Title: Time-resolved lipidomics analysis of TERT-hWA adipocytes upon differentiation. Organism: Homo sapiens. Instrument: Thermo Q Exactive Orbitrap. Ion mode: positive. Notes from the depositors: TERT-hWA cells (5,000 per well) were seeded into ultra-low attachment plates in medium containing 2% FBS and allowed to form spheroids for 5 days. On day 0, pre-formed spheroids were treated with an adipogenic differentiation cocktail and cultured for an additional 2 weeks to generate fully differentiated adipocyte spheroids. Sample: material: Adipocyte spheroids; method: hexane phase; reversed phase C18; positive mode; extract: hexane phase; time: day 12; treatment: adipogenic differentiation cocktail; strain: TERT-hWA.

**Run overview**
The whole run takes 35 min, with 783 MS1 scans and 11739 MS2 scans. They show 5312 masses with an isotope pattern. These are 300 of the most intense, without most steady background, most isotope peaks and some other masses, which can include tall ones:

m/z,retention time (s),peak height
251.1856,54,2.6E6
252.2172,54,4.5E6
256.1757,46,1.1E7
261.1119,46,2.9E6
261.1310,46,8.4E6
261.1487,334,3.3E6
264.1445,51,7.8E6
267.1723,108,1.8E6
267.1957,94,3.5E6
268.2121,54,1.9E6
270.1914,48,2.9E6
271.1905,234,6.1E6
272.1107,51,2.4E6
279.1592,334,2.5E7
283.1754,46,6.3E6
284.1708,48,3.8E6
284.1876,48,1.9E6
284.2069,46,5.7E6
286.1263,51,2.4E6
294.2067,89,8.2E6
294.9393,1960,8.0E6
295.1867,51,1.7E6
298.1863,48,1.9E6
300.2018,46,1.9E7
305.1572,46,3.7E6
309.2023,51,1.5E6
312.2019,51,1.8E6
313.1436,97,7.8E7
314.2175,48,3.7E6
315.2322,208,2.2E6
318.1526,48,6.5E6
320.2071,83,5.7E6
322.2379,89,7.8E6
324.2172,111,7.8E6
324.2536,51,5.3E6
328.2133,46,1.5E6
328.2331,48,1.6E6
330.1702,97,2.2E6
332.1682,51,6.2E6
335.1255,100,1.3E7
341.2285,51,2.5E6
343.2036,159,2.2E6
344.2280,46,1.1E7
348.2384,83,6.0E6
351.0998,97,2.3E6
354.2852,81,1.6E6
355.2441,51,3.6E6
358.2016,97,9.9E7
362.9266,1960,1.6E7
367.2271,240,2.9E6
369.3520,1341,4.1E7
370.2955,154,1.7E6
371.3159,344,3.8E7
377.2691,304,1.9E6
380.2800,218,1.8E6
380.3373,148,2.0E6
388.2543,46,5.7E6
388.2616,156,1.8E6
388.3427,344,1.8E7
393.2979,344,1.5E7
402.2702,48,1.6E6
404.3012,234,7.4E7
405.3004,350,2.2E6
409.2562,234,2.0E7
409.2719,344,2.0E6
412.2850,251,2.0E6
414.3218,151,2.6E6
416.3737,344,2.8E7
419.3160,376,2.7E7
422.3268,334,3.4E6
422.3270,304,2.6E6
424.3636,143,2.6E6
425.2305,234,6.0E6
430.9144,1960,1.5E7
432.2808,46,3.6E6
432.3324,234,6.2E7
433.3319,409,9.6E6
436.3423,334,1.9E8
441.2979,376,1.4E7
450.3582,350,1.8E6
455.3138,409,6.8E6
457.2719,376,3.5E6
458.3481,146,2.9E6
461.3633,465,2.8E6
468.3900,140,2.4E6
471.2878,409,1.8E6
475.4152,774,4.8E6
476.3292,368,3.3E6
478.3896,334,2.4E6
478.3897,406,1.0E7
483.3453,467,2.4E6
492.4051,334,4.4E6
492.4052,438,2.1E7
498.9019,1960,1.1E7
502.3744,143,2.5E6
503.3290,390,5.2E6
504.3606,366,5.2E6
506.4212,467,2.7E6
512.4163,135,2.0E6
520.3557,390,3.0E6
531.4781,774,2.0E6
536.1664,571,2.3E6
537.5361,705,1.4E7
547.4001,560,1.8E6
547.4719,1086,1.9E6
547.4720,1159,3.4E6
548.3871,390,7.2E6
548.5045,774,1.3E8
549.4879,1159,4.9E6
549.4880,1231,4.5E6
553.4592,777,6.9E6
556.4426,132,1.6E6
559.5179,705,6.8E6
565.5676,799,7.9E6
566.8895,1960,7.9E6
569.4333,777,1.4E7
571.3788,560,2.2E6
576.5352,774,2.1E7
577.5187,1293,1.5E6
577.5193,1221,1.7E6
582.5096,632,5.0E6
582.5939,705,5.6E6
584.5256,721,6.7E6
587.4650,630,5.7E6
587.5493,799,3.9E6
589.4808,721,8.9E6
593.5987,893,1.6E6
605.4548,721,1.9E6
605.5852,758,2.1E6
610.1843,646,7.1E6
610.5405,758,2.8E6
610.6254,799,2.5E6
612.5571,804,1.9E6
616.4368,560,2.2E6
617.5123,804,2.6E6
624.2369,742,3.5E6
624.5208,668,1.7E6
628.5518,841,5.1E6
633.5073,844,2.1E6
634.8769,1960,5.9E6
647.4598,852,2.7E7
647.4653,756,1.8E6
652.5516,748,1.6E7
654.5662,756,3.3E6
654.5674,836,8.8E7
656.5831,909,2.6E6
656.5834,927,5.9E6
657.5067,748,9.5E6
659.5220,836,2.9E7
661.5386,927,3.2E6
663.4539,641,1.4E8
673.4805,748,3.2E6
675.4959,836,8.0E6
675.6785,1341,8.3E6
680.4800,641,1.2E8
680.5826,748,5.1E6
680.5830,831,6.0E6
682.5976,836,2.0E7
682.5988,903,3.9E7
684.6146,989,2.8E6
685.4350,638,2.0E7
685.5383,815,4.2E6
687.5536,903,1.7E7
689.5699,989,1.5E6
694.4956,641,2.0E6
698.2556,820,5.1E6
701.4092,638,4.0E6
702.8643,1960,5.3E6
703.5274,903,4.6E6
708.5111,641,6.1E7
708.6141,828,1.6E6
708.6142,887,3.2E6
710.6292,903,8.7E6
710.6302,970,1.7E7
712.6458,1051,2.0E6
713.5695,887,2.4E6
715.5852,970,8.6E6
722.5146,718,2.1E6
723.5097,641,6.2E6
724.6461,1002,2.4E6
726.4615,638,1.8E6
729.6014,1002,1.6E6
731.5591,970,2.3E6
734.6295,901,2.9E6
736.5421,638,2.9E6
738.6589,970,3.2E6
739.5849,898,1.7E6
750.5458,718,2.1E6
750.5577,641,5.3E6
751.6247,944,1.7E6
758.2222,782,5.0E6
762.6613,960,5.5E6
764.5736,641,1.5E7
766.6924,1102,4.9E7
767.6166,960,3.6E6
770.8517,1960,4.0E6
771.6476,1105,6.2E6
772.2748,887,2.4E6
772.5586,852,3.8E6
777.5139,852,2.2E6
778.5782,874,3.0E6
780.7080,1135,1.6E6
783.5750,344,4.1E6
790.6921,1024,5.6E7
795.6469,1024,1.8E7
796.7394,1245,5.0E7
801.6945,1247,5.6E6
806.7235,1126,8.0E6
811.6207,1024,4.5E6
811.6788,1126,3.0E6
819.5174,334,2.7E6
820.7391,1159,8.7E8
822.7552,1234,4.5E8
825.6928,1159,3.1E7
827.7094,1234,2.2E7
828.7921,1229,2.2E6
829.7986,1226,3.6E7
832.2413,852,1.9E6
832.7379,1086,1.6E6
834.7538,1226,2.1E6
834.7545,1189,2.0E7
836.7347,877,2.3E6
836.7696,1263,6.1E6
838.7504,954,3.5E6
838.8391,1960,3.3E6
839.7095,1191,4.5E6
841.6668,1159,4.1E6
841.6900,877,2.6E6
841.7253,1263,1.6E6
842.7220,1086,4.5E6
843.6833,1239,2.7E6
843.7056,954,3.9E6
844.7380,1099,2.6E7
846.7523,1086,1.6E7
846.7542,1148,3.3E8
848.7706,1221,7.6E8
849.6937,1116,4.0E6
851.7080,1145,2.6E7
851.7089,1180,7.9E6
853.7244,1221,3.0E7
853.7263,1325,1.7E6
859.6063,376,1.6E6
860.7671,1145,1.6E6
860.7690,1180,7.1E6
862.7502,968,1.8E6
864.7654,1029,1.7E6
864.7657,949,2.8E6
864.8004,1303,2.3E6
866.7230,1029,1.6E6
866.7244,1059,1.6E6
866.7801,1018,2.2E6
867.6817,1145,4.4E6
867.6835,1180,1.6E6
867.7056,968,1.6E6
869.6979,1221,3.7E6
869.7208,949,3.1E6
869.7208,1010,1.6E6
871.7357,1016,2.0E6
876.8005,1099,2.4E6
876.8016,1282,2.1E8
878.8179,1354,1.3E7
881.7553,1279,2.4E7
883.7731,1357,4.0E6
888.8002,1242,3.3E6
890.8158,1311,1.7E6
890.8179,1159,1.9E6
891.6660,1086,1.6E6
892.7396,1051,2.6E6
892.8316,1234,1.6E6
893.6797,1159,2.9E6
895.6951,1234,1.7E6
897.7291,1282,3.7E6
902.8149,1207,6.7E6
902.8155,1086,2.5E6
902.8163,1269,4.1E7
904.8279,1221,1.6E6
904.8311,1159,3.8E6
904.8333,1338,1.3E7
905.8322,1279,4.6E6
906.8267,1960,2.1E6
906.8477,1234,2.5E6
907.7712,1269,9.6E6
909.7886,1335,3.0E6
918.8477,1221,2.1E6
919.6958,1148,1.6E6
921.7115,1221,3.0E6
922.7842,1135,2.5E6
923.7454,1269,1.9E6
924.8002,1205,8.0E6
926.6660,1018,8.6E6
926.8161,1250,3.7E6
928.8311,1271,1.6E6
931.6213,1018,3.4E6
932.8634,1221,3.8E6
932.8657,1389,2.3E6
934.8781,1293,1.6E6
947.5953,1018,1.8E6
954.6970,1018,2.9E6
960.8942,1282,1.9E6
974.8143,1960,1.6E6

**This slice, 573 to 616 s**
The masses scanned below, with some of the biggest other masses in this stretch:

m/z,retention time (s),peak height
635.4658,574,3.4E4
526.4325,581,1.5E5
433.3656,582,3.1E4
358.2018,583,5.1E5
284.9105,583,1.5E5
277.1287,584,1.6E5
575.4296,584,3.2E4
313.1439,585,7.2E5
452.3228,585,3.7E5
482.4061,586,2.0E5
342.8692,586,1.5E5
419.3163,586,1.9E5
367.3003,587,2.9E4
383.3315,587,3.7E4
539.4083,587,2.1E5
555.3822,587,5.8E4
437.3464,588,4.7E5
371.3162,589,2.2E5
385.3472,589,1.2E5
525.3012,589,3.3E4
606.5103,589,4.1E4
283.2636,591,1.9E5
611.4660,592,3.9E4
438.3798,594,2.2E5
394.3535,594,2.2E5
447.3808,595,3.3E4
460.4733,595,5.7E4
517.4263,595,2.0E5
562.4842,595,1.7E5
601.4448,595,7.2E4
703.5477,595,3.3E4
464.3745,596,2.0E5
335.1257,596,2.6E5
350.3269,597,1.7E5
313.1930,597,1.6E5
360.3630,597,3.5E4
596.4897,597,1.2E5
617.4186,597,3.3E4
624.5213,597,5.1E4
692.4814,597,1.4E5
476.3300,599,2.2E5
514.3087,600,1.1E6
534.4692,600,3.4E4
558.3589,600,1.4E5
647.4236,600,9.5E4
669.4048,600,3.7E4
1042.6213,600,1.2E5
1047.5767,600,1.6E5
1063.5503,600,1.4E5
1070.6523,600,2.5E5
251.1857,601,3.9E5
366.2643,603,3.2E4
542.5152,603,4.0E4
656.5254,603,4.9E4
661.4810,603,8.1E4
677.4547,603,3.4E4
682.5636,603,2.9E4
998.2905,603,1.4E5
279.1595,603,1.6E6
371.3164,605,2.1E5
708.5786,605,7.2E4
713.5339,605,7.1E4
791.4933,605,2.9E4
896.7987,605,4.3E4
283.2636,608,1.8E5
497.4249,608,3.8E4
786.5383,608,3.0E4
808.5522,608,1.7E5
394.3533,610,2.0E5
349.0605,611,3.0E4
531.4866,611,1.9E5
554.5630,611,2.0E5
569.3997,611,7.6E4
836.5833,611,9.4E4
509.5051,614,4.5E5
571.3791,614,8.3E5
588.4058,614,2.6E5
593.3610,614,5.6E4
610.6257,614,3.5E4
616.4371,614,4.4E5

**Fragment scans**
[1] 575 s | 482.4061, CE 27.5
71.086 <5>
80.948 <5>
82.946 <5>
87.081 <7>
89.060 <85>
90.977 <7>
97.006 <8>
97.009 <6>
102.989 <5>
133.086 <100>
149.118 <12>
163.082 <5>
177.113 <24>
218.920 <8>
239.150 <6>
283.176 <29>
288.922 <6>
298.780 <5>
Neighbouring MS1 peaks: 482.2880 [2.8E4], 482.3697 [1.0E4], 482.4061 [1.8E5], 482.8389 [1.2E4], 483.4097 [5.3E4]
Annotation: Likely formula C25H52O7 ([M+NH4]+, ion C25H56NO7+). Class: Organooxygen compounds.
Ranked candidates for C25H52O7 [M+NH4]+:
CCCCCCCCCCCCCOCCOCCOCCOCCOCCOCCO 27%
CCCCCCCCCCCC(C)OCCOCCOCCOCCOCCOCCO (in silico) 8%
none of these 65%
Fragment ions:
m/z 283.176 C12H27O7+
m/z 239.150 C10H23O6+
m/z 149.118 C7H17O3+
m/z 87.081 C5H11O+
m/z 71.086 C5H11+

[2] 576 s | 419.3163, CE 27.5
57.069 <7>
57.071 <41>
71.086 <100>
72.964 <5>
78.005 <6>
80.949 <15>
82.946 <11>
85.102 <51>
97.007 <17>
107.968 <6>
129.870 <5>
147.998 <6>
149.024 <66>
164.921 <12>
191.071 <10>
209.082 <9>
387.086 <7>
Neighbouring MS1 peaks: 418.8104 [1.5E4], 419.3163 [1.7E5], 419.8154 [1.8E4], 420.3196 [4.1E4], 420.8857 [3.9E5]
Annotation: Candidate ion formulas, none certain: C26H43O4+ 0.89. The first would be C26H42O4 as [M+H]+. Assuming C26H43O4+: assigned ions: 209.082 C11H13O4+, 191.071 C11H11O3+, 149.024 C8H5O3+, 85.102 C6H13+, 71.086 C5H11+, 57.071 C4H9+, 57.069 C4H9+.

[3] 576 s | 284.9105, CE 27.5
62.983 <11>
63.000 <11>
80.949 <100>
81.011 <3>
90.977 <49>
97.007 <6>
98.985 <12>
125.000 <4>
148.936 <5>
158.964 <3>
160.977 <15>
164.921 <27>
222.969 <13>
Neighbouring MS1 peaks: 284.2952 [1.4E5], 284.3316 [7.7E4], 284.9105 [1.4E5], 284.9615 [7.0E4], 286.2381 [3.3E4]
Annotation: Reads as inorganic or metal-containing ion. The spectrum may be mixed.

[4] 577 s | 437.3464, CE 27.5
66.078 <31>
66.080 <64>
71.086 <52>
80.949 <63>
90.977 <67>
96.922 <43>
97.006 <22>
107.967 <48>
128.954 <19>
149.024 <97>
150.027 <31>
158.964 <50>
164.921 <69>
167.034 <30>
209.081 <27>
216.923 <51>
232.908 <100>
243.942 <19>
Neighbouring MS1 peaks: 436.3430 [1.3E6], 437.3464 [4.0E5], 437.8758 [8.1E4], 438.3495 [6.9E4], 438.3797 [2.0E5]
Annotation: Ion formula C26H46NO4+; adduct and structure open. The selected precursor is its M+1 isotope peak.

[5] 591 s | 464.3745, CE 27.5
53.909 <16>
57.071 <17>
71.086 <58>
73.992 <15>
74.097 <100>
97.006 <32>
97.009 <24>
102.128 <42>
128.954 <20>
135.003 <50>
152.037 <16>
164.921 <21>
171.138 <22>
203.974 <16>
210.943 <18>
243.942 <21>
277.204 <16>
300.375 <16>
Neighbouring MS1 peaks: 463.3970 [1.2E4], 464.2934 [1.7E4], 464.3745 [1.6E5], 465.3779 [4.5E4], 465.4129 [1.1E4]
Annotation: Best ion formula, uncertain: C28H50NO4+.

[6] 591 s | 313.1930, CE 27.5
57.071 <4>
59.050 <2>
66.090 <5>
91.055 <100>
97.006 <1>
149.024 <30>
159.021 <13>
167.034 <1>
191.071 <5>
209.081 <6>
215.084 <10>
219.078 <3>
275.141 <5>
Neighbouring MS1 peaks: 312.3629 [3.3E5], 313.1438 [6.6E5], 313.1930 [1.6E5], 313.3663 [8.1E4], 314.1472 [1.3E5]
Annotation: Candidate ion formulas, none certain: C17H30O3P+ 0.35. Low-mass fragments fit 91.055 C7H7+. Possible markers: 91.055 (benzyl or tropylium). The spectrum may be mixed.

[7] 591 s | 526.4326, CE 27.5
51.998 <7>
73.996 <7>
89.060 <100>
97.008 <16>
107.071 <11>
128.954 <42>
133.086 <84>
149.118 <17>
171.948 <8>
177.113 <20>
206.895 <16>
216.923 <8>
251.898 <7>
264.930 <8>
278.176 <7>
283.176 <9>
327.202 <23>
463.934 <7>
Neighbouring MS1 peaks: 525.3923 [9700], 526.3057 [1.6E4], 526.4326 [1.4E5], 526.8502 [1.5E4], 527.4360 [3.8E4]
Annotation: Likely formula C27H56O8 ([M+NH4]+, ion C27H60NO8+). Class: Organooxygen compounds.
Ranked candidates for C27H56O8 [M+NH4]+:
CCCCCCCCCCCCCOCCOCCOCCOCCOCCOCCOCCO 27%
CC(C)CCCCCCCCCCOCCOCCOCCOCCOCCOCCOCCO 7%
CCCCCCCCCCCC(C)OCCOCCOCCOCCOCCOCCOCCO (in silico) 4%
none of these 62%
Fragment ions:
m/z 327.202 C14H31O8+
m/z 283.176 C12H27O7+
m/z 149.118 C7H17O3+
m/z 107.071 C4H11O3+

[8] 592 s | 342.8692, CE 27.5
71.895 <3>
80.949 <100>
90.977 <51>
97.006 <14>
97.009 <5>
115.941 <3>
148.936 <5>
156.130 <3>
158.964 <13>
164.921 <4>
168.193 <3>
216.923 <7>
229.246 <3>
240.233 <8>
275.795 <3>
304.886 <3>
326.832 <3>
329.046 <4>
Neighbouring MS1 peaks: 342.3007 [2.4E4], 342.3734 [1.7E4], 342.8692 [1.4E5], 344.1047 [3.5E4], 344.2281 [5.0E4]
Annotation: Reads as inorganic or metal-containing ion.

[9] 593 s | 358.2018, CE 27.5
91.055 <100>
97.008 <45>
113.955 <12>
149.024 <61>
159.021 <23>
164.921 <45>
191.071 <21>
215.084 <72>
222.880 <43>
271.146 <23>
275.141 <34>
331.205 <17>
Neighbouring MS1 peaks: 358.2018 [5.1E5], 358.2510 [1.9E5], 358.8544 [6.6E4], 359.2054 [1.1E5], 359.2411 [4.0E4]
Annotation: Best ion formula, uncertain: C21H28NO4+. This scan alone may not settle the call. Some main peaks are unassigned, so the spectrum may be mixed.

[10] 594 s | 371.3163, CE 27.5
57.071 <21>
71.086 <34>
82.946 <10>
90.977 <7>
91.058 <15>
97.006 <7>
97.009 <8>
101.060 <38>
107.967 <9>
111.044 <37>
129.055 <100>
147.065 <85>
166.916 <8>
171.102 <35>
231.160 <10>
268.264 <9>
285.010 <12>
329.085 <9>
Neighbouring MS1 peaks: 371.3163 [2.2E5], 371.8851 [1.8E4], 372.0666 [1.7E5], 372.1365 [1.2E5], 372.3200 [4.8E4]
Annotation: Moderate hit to Di(2-ethylhexyl) adipate, C(CC)CC(CC)COC(=O)CCCCC(=O)OCC(CC)CCCC; C22H42O4 as [M+H]+. The formula is firmer than the structure. Class: Lipids and lipid-like molecules / Fatty Acyls.
Fragment ions:
m/z 147.065 C6H11O4+
m/z 129.055 C6H9O3+
m/z 111.044 C6H7O2+
m/z 101.060 C5H9O2+
m/z 71.086 C5H11+
m/z 57.071 C4H9+

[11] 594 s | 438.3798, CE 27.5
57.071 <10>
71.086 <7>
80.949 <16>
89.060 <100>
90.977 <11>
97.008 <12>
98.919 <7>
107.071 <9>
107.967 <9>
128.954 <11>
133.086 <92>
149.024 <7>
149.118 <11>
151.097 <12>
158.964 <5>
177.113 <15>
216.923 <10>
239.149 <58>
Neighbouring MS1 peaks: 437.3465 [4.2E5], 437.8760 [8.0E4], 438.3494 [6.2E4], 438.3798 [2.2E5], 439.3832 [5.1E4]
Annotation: Likely formula C23H48O6 ([M+NH4]+, ion C23H52NO6+). Class: Organooxygen compounds.
Ranked candidates for C23H48O6 [M+NH4]+:
2-[2-[2-[2-(2-tridecoxyethoxy)ethoxy]ethoxy]ethoxy]ethanol, CCCCCCCCCCCCCOCCOCCOCCOCCOCCO 13%
CCCCCCCCCCCC(C)OCCOCCOCCOCCOCCO (in silico) 8%
CCCCCCCC(CCCCC)OCCOCCOCCOCCOCCO 3%
none of these 76%
Fragment ions:
m/z 239.149 C10H23O6+
m/z 151.097 C6H15O4+
m/z 149.118 C7H17O3+
m/z 107.071 C4H11O3+
m/z 71.086 C5H11+
m/z 57.071 C4H9+

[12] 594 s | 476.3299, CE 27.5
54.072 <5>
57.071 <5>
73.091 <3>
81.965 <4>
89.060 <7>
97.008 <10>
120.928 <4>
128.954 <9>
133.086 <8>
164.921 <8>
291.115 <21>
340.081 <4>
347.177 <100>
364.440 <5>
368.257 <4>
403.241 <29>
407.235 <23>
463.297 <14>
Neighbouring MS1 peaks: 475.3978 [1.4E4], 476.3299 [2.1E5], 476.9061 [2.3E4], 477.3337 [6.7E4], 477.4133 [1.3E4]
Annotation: Tentatively bis(2,4-ditert-butylphenyl) hydrogen phosphite, CC(C)(C)c1ccc(OP(O)Oc2ccc(C(C)(C)C)cc2C(C)(C)C)c(C(C)(C)C)c1 (C28H43O3P, [M+NH4]+). Class: Benzene and substituted derivatives.
Ranked candidates for C28H43O3P [M+NH4]+:
bis(2,4-ditert-butylphenyl) hydrogen phosphite, CC(C)(C)c1ccc(OP(O)Oc2ccc(C(C)(C)C)cc2C(C)(C)C)c(C(C)(C)C)c1 55%
none of these 45%
Fragment ions:
m/z 403.241 C24H36O3P+ (loss of C4H11N)
m/z 347.177 C20H28O3P+
m/z 291.115 C16H20O3P+
m/z 57.071 C4H9+

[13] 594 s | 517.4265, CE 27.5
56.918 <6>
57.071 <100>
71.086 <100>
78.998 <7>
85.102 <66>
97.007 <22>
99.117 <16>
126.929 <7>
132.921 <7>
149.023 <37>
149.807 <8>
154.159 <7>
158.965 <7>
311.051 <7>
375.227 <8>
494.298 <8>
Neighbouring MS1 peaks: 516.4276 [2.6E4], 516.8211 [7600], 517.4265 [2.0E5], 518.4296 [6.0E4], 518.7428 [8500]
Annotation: Best ion formula, uncertain: C33H57O4+.
Fragment ions:
m/z 149.023 C8H5O3+
m/z 99.117 C7H15+
m/z 85.102 C6H13+
m/z 71.086 C5H11+
m/z 57.071 C4H9+

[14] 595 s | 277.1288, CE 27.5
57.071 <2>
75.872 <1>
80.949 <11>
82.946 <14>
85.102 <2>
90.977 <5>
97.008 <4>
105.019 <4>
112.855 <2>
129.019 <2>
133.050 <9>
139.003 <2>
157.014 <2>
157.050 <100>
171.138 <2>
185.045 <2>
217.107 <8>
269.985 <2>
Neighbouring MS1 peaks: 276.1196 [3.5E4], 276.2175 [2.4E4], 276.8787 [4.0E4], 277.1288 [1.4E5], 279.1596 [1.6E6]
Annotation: Likely Triethyl citrate, CCOC(=O)CC(O)(CC(=O)OCC)C(=O)OCC (C12H20O7, [M+H]+). Class: Carboxylic acids and derivatives.
Ranked candidates for C12H20O7 [M+H]+:
Triethyl citrate, CCOC(=O)CC(O)(CC(=O)OCC)C(=O)OCC 88%
none of these 12%
Fragment ions:
m/z 217.107 C10H17O5+ (loss of C2H4O2)
m/z 157.050 C7H9O4+
m/z 133.050 C5H9O4+
m/z 105.019 C3H5O4+

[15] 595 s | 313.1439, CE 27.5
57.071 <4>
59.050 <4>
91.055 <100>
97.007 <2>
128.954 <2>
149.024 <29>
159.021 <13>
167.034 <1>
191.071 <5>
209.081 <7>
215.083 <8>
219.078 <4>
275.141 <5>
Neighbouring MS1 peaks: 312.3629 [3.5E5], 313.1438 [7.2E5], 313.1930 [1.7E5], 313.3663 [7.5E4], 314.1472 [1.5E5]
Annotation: [M+H]+ of C19H20O4; probably Benzyl butyl phthalate, CCCCOC(=O)c1ccccc1C(=O)OCc1ccccc1 or a near isomer. Class: Benzene and substituted derivatives.
Fragment ions:
m/z 209.081 C11H13O4+
m/z 191.071 C11H11O3+
m/z 149.024 C8H5O3+
m/z 91.055 C7H7+
m/z 59.050 C3H7O+

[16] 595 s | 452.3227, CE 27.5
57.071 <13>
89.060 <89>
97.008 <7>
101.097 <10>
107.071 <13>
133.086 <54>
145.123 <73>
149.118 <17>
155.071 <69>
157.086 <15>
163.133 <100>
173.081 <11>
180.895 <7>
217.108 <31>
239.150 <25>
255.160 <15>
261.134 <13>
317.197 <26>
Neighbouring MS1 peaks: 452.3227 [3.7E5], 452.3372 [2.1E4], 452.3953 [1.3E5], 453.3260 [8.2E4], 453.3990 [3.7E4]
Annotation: Likely Bis[2-(2-butoxyethoxy)ethyl] hexandioate, CCCCOCCOCCOC(=O)CCCCC(=O)OCCOCCOCCCC (C22H42O8, [M+NH4]+).
Ranked candidates for C22H42O8 [M+NH4]+:
Bis[2-(2-butoxyethoxy)ethyl] hexandioate, CCCCOCCOCCOC(=O)CCCCC(=O)OCCOCCOCCCC 72%
none of these 28%
Fragment ions:
m/z 239.150 C10H23O6+
m/z 217.108 C10H17O5+
m/z 173.081 C8H13O4+
m/z 163.133 C8H19O3+ (piece *OCCOCCOCCCC)
m/z 157.086 C8H13O3+
m/z 155.071 C8H11O3+
m/z 149.118 C7H17O3+
m/z 145.123 C8H17O2+ (piece *CCOCCOCCCC)
m/z 133.086 C6H13O3+
m/z 107.071 C4H11O3+
m/z 101.097 C6H13O+ (piece *CCOCCCC)
m/z 89.060 C4H9O2+
m/z 57.071 C4H9+ (piece *CCCC)

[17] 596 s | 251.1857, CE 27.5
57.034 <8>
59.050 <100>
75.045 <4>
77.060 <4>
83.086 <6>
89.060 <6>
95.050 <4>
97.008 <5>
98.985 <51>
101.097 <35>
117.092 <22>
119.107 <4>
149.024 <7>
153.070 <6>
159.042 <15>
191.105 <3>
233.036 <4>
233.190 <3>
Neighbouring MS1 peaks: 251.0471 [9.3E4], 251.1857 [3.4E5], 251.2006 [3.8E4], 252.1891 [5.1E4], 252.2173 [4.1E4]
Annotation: Likely formula C12H26O5 ([M+H]+, ion C12H27O5+). Class: Organooxygen compounds.
Ranked candidates for C12H26O5 [M+H]+:
Tetrapropylene glycol, CC(O)COC(C)COC(C)COC(C)CO 31%
1-[2-[2-(2-hydroxypropoxy)propoxy]propoxy]propan-2-ol, CC(O)COCC(C)OCC(C)OCC(C)O 6%
3-[3-[3-(3-hydroxypropoxy)propoxy]propoxy]propan-1-ol, OCCCOCCCOCCCOCCCO 5%
CC(O)COC(C)COCC(C)OCC(C)O 3%
none of these 55%
Fragment ions:
m/z 117.092 C6H13O2+
m/z 101.097 C6H13O+
m/z 89.060 C4H9O2+
m/z 83.086 C6H11+
m/z 75.045 C3H7O2+
m/z 59.050 C3H7O+
m/z 57.034 C3H5O+

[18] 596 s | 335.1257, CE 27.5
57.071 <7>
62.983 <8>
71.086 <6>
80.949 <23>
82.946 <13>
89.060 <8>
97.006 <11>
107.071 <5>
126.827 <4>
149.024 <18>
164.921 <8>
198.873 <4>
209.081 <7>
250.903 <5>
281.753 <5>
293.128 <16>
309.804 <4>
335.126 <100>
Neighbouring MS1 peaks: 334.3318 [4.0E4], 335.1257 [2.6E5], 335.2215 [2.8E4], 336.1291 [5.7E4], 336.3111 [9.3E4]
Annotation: Ion formula C19H20NaO4+; adduct and structure open. This ion alone may not settle the call.

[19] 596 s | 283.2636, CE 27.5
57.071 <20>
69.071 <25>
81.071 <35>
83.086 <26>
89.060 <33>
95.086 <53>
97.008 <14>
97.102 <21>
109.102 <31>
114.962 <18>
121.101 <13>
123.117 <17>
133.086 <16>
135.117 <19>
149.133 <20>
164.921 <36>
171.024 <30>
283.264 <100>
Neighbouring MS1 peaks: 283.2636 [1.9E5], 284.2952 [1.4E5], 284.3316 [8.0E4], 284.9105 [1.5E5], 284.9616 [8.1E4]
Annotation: Likely formula C18H34O2 ([M+H]+, ion C18H35O2+).
Fragment ions:
m/z 283.264 C18H35O2+ precursor
m/z 149.133 C11H17+
m/z 135.117 C10H15+
m/z 123.117 C9H15+
m/z 121.101 C9H13+
m/z 109.102 C8H13+
m/z 97.102 C7H13+
m/z 95.086 C7H11+
m/z 83.086 C6H11+
m/z 81.071 C6H9+
m/z 69.071 C5H9+
m/z 57.071 C4H9+

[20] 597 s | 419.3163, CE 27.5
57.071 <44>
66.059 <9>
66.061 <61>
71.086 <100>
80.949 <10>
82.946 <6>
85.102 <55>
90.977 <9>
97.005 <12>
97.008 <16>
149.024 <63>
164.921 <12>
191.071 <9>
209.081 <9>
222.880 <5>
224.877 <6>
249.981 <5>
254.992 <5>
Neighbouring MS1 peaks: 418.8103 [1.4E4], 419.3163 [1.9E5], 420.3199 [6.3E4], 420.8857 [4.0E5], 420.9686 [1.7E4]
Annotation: Ion formula C26H43O4+; adduct and structure open. This ion alone may not settle the call.
Fragment ions:
m/z 209.081 C11H13O4+
m/z 191.071 C11H11O3+
m/z 149.024 C8H5O3+
m/z 85.102 C6H13+
m/z 71.086 C5H11+
m/z 57.071 C4H9+

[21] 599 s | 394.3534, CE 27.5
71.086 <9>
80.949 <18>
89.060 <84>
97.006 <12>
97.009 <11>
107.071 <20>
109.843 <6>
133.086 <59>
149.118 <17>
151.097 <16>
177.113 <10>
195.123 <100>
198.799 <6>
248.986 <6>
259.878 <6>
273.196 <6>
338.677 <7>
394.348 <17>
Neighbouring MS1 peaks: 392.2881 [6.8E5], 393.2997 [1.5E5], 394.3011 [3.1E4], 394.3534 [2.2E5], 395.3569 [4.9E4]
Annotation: Likely formula C21H44O5 ([M+NH4]+, ion C21H48NO5+). Class: Organooxygen compounds.
Ranked candidates for C21H44O5 [M+NH4]+:
2-[2-[2-(2-tridecoxyethoxy)ethoxy]ethoxy]ethanol, CCCCCCCCCCCCCOCCOCCOCCOCCO 13%
2-[2-[2-(2-tridecan-7-yloxyethoxy)ethoxy]ethoxy]ethanol, CCCCCCC(CCCCCC)OCCOCCOCCOCCO 6%
CCCCCCCCCCCC(C)OCCOCCOCCOCCO (in silico) 4%
none of these 77%
Fragment ions:
m/z 195.123 C8H19O5+
m/z 151.097 C6H15O4+
m/z 149.118 C7H17O3+
m/z 107.071 C4H11O3+
m/z 71.086 C5H11+

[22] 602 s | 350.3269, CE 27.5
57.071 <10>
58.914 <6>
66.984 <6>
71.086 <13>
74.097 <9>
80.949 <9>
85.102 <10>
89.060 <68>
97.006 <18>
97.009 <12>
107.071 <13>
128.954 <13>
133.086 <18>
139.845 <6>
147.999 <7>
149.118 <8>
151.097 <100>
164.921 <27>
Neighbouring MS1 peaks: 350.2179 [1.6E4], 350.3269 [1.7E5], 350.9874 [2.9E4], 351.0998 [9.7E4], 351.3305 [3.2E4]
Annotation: Likely formula C19H40O4 ([M+NH4]+, ion C19H44NO4+). Class: Organooxygen compounds.
Ranked candidates for C19H40O4 [M+NH4]+:
2-[2-(2-tridecoxyethoxy)ethoxy]ethanol, CCCCCCCCCCCCCOCCOCCOCCO 49%
2-[2-(2-tridecan-2-yloxyethoxy)ethoxy]ethanol, CCCCCCCCCCCC(C)OCCOCCOCCO 5%
none of these 46%
Fragment ions:
m/z 151.097 C6H15O4+
m/z 149.118 C7H17O3+
m/z 107.071 C4H11O3+
m/z 85.102 C6H13+
m/z 71.086 C5H11+
m/z 57.071 C4H9+

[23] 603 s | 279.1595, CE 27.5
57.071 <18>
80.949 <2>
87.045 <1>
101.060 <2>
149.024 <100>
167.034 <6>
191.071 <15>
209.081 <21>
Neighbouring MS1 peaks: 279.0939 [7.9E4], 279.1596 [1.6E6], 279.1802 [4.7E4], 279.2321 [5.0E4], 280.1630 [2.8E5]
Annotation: Likely formula C16H22O4 ([M+H]+, ion C16H23O4+). Class: Benzene and substituted derivatives.
Ranked candidates for C16H22O4 [M+H]+:
2-O-pentan-2-yl 1-O-propyl benzene-1,2-dicarboxylate, CCCOC(=O)c1ccccc1C(=O)OC(C)CCC 6%
Dibutyl phthalate, CCCCOC(=O)c1ccccc1C(=O)OCCCC 4%
Diisobutyl phthalate, CC(C)COC(=O)c1ccccc1C(=O)OCC(C)C 3%
none of these 87%
Fragment ions:
m/z 209.081 C11H13O4+ (loss of C5H10)
m/z 191.071 C11H11O3+ (loss of C5H12O)
m/z 167.034 C8H7O4+
m/z 149.024 C8H5O3+
m/z 57.071 C4H9+

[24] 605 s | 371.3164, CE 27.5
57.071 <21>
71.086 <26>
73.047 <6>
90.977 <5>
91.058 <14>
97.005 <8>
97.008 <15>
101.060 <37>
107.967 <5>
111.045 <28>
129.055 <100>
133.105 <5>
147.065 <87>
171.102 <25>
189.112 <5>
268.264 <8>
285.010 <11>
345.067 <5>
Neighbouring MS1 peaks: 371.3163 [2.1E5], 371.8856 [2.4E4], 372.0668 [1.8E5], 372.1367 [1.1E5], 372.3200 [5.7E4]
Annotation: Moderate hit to Di(2-ethylhexyl) adipate, CCCCC(CC)COC(=O)CCCCC(=O)OCC(CC)CCCC; C22H42O4 as [M+H]+. The formula is firmer than the structure. Belongs to Lipids and lipid-like molecules > Fatty Acyls.
Fragment ions:
m/z 147.065 C6H11O4+
m/z 129.055 C6H9O3+
m/z 111.045 C6H7O2+
m/z 101.060 C5H9O2+
m/z 71.086 C5H11+
m/z 57.071 C4H9+

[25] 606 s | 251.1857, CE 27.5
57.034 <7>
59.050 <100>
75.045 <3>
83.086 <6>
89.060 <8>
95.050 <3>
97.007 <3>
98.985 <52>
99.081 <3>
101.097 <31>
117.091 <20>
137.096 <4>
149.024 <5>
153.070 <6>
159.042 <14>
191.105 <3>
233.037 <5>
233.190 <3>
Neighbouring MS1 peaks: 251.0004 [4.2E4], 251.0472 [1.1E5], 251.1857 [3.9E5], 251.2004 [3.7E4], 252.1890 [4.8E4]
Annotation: Likely formula C12H26O5 ([M+H]+, ion C12H27O5+). Class: Organooxygen compounds.
Ranked candidates for C12H26O5 [M+H]+:
Tetrapropylene glycol, CC(O)COC(C)COC(C)COC(C)CO 31%
1-[2-[2-(2-hydroxypropoxy)propoxy]propoxy]propan-2-ol, CC(O)COCC(C)OCC(C)OCC(C)O 6%
3-[3-[3-(3-hydroxypropoxy)propoxy]propoxy]propan-1-ol, OCCCOCCCOCCCOCCCO 5%
CC(O)COC(C)COCC(C)OCC(C)O 3%
none of these 55%
Fragment ions:
m/z 117.091 C6H13O2+
m/z 101.097 C6H13O+
m/z 89.060 C4H9O2+
m/z 83.086 C6H11+
m/z 59.050 C3H7O+
m/z 57.034 C3H5O+

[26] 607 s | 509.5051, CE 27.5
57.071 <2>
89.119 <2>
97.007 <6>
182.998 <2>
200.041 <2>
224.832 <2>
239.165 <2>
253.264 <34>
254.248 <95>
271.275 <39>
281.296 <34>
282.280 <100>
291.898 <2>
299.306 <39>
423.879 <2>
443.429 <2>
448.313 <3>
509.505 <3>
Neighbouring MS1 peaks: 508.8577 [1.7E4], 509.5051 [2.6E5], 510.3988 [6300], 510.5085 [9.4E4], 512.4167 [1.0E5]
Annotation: Likely formula C32H64N2O2 ([M+H]+, ion C32H65N2O2+). Class: Fatty Acyls.
Ranked candidates for C32H64N2O2 [M+H]+:
N-[2-(tetradecanoylamino)ethyl]hexadecanamide, CCCCCCCCCCCCCCCC(=O)NCCNC(=O)CCCCCCCCCCCCC 50%
none of these 50%
Fragment ions:
m/z 509.505 C32H65N2O2+ precursor
m/z 299.306 C18H39N2O+
m/z 282.280 C18H36NO+
m/z 281.296 C18H37N2+
m/z 271.275 C16H35N2O+
m/z 254.248 C16H32NO+
m/z 253.264 C16H33N2+

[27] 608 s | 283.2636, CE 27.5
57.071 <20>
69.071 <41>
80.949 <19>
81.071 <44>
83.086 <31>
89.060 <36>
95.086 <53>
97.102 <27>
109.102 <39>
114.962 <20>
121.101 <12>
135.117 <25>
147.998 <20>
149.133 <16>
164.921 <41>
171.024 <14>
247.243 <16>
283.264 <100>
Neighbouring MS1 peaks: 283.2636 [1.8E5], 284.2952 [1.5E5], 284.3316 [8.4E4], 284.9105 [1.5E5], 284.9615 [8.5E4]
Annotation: Likely formula C18H34O2 ([M+H]+, ion C18H35O2+).
Fragment ions:
m/z 283.264 C18H35O2+ precursor
m/z 247.243 C18H31+ (loss of 2 H2O)
m/z 149.133 C11H17+
m/z 135.117 C10H15+
m/z 121.101 C9H13+
m/z 109.102 C8H13+
m/z 97.102 C7H13+
m/z 95.086 C7H11+
m/z 83.086 C6H11+
m/z 81.071 C6H9+
m/z 69.071 C5H9+
m/z 57.071 C4H9+

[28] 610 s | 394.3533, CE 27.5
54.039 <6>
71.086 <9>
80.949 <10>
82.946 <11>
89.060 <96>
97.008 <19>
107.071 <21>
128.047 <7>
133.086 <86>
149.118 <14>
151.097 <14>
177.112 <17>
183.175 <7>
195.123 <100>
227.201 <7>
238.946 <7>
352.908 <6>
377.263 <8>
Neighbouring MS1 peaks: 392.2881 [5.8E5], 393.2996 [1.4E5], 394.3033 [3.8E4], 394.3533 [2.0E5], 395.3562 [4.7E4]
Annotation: Likely formula C21H44O5 ([M+NH4]+, ion C21H48NO5+). Class: Organooxygen compounds.
Ranked candidates for C21H44O5 [M+NH4]+:
2-[2-[2-(2-tridecoxyethoxy)ethoxy]ethoxy]ethanol, CCCCCCCCCCCCCOCCOCCOCCOCCO 13%
2-[2-[2-(2-tridecan-7-yloxyethoxy)ethoxy]ethoxy]ethanol, CCCCCCC(CCCCCC)OCCOCCOCCOCCO 6%
CCCCCCCCCCCC(C)OCCOCCOCCOCCO (in silico) 4%
none of these 77%
Fragment ions:
m/z 195.123 C8H19O5+
m/z 183.175 C12H23O+
m/z 151.097 C6H15O4+
m/z 149.118 C7H17O3+
m/z 107.071 C4H11O3+
m/z 71.086 C5H11+

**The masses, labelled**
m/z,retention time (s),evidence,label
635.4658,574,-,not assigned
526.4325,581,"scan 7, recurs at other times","probably C27H56O8 [M+NH4]+ (perhaps background, or a peak's tail)"
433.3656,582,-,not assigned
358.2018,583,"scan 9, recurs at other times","tentatively C21H28NO4+ (the spectrum may be mixed) (perhaps background, or a peak's tail)"
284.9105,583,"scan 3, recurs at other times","probably an inorganic or metal-containing ion (perhaps background, or a peak's tail)"
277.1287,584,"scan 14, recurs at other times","likely Triethyl citrate, C12H20O7 [M+H]+, usually a lab contaminant (perhaps background, or a peak's tail)"
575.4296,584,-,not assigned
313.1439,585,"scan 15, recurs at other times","likely Benzyl butyl phthalate or an isomer, C19H20O4 [M+H]+, usually a lab contaminant (perhaps background, or a peak's tail)"
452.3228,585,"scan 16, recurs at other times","likely Bis[2-(2-butoxyethoxy)ethyl] hexandioate, C22H42O8 [M+NH4]+, usually a lab contaminant (perhaps background, or a peak's tail)"
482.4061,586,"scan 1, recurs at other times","probably C25H52O7 [M+NH4]+ (perhaps background, or a peak's tail)"
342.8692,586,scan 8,probably an inorganic or metal-containing ion
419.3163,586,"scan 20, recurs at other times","probably C26H43O4+ (perhaps background, or a peak's tail)"
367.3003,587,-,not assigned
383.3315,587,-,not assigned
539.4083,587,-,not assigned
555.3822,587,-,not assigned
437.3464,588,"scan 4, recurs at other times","perhaps an isotope peak of C26H46NO4+ (perhaps background, or a peak's tail)"
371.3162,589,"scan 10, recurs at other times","tentatively Di(2-ethylhexyl) adipate or an isomer, C22H42O4 [M+H]+, usually a lab contaminant (perhaps background, or a peak's tail)"
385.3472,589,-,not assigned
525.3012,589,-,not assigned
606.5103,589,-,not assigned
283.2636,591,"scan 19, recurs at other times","probably C18H34O2 [M+H]+ (perhaps background, or a peak's tail)"
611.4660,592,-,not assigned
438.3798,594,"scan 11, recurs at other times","probably C23H48O6 [M+NH4]+ (perhaps background, or a peak's tail)"
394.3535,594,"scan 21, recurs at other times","probably C21H44O5 [M+NH4]+ (perhaps background, or a peak's tail)"
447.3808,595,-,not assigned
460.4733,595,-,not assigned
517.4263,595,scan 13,tentatively C33H57O4+
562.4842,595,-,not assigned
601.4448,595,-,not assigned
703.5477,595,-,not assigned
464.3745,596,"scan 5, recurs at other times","tentatively C28H50NO4+ (perhaps background, or a peak's tail)"
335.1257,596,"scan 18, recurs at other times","probably C19H20NaO4+ (perhaps background, or a peak's tail)"
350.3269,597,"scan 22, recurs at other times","probably C19H40O4 [M+NH4]+ (perhaps background, or a peak's tail)"
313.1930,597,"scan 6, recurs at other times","not assigned (perhaps background, or a peak's tail)"
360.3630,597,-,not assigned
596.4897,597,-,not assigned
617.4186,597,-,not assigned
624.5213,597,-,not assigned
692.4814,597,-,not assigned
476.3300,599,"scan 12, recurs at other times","tentatively bis(2,4-ditert-butylphenyl) hydrogen phosphite, C28H43O3P [M+NH4]+, usually a lab contaminant (perhaps background, or a peak's tail)"
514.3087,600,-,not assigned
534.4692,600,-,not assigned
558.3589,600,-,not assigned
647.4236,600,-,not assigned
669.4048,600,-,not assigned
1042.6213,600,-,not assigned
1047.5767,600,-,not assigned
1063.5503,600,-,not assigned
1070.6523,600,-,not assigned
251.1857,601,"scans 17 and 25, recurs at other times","probably C12H26O5 [M+H]+ (perhaps background, or a peak's tail)"
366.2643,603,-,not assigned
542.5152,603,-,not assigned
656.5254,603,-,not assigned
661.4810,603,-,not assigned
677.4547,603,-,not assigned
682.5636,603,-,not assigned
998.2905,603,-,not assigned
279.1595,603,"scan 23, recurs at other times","probably C16H22O4 [M+H]+ (perhaps background, or a peak's tail)"
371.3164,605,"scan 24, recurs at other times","tentatively Di(2-ethylhexyl) adipate or an isomer, C22H42O4 [M+H]+, usually a lab contaminant (perhaps background, or a peak's tail)"
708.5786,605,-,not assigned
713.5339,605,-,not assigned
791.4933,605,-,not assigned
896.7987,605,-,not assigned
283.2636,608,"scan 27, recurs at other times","probably C18H34O2 [M+H]+ (perhaps background, or a peak's tail)"
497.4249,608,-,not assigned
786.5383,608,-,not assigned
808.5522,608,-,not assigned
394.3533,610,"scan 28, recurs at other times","probably C21H44O5 [M+NH4]+ (perhaps background, or a peak's tail)"
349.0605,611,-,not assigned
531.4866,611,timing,probably [M+Na]+ of the molecule that gives 509.5051 (C32H64N2O2)
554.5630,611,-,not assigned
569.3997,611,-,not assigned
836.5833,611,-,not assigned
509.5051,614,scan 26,probably C32H64N2O2 [M+H]+
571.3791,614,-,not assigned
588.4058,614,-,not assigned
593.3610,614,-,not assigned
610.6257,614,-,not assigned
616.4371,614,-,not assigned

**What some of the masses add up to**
- At 614 s, 2 masses probably come from one molecule, C32H64N2O2: 509.5051 [M+H]+ and 531.4866 [M+Na]+.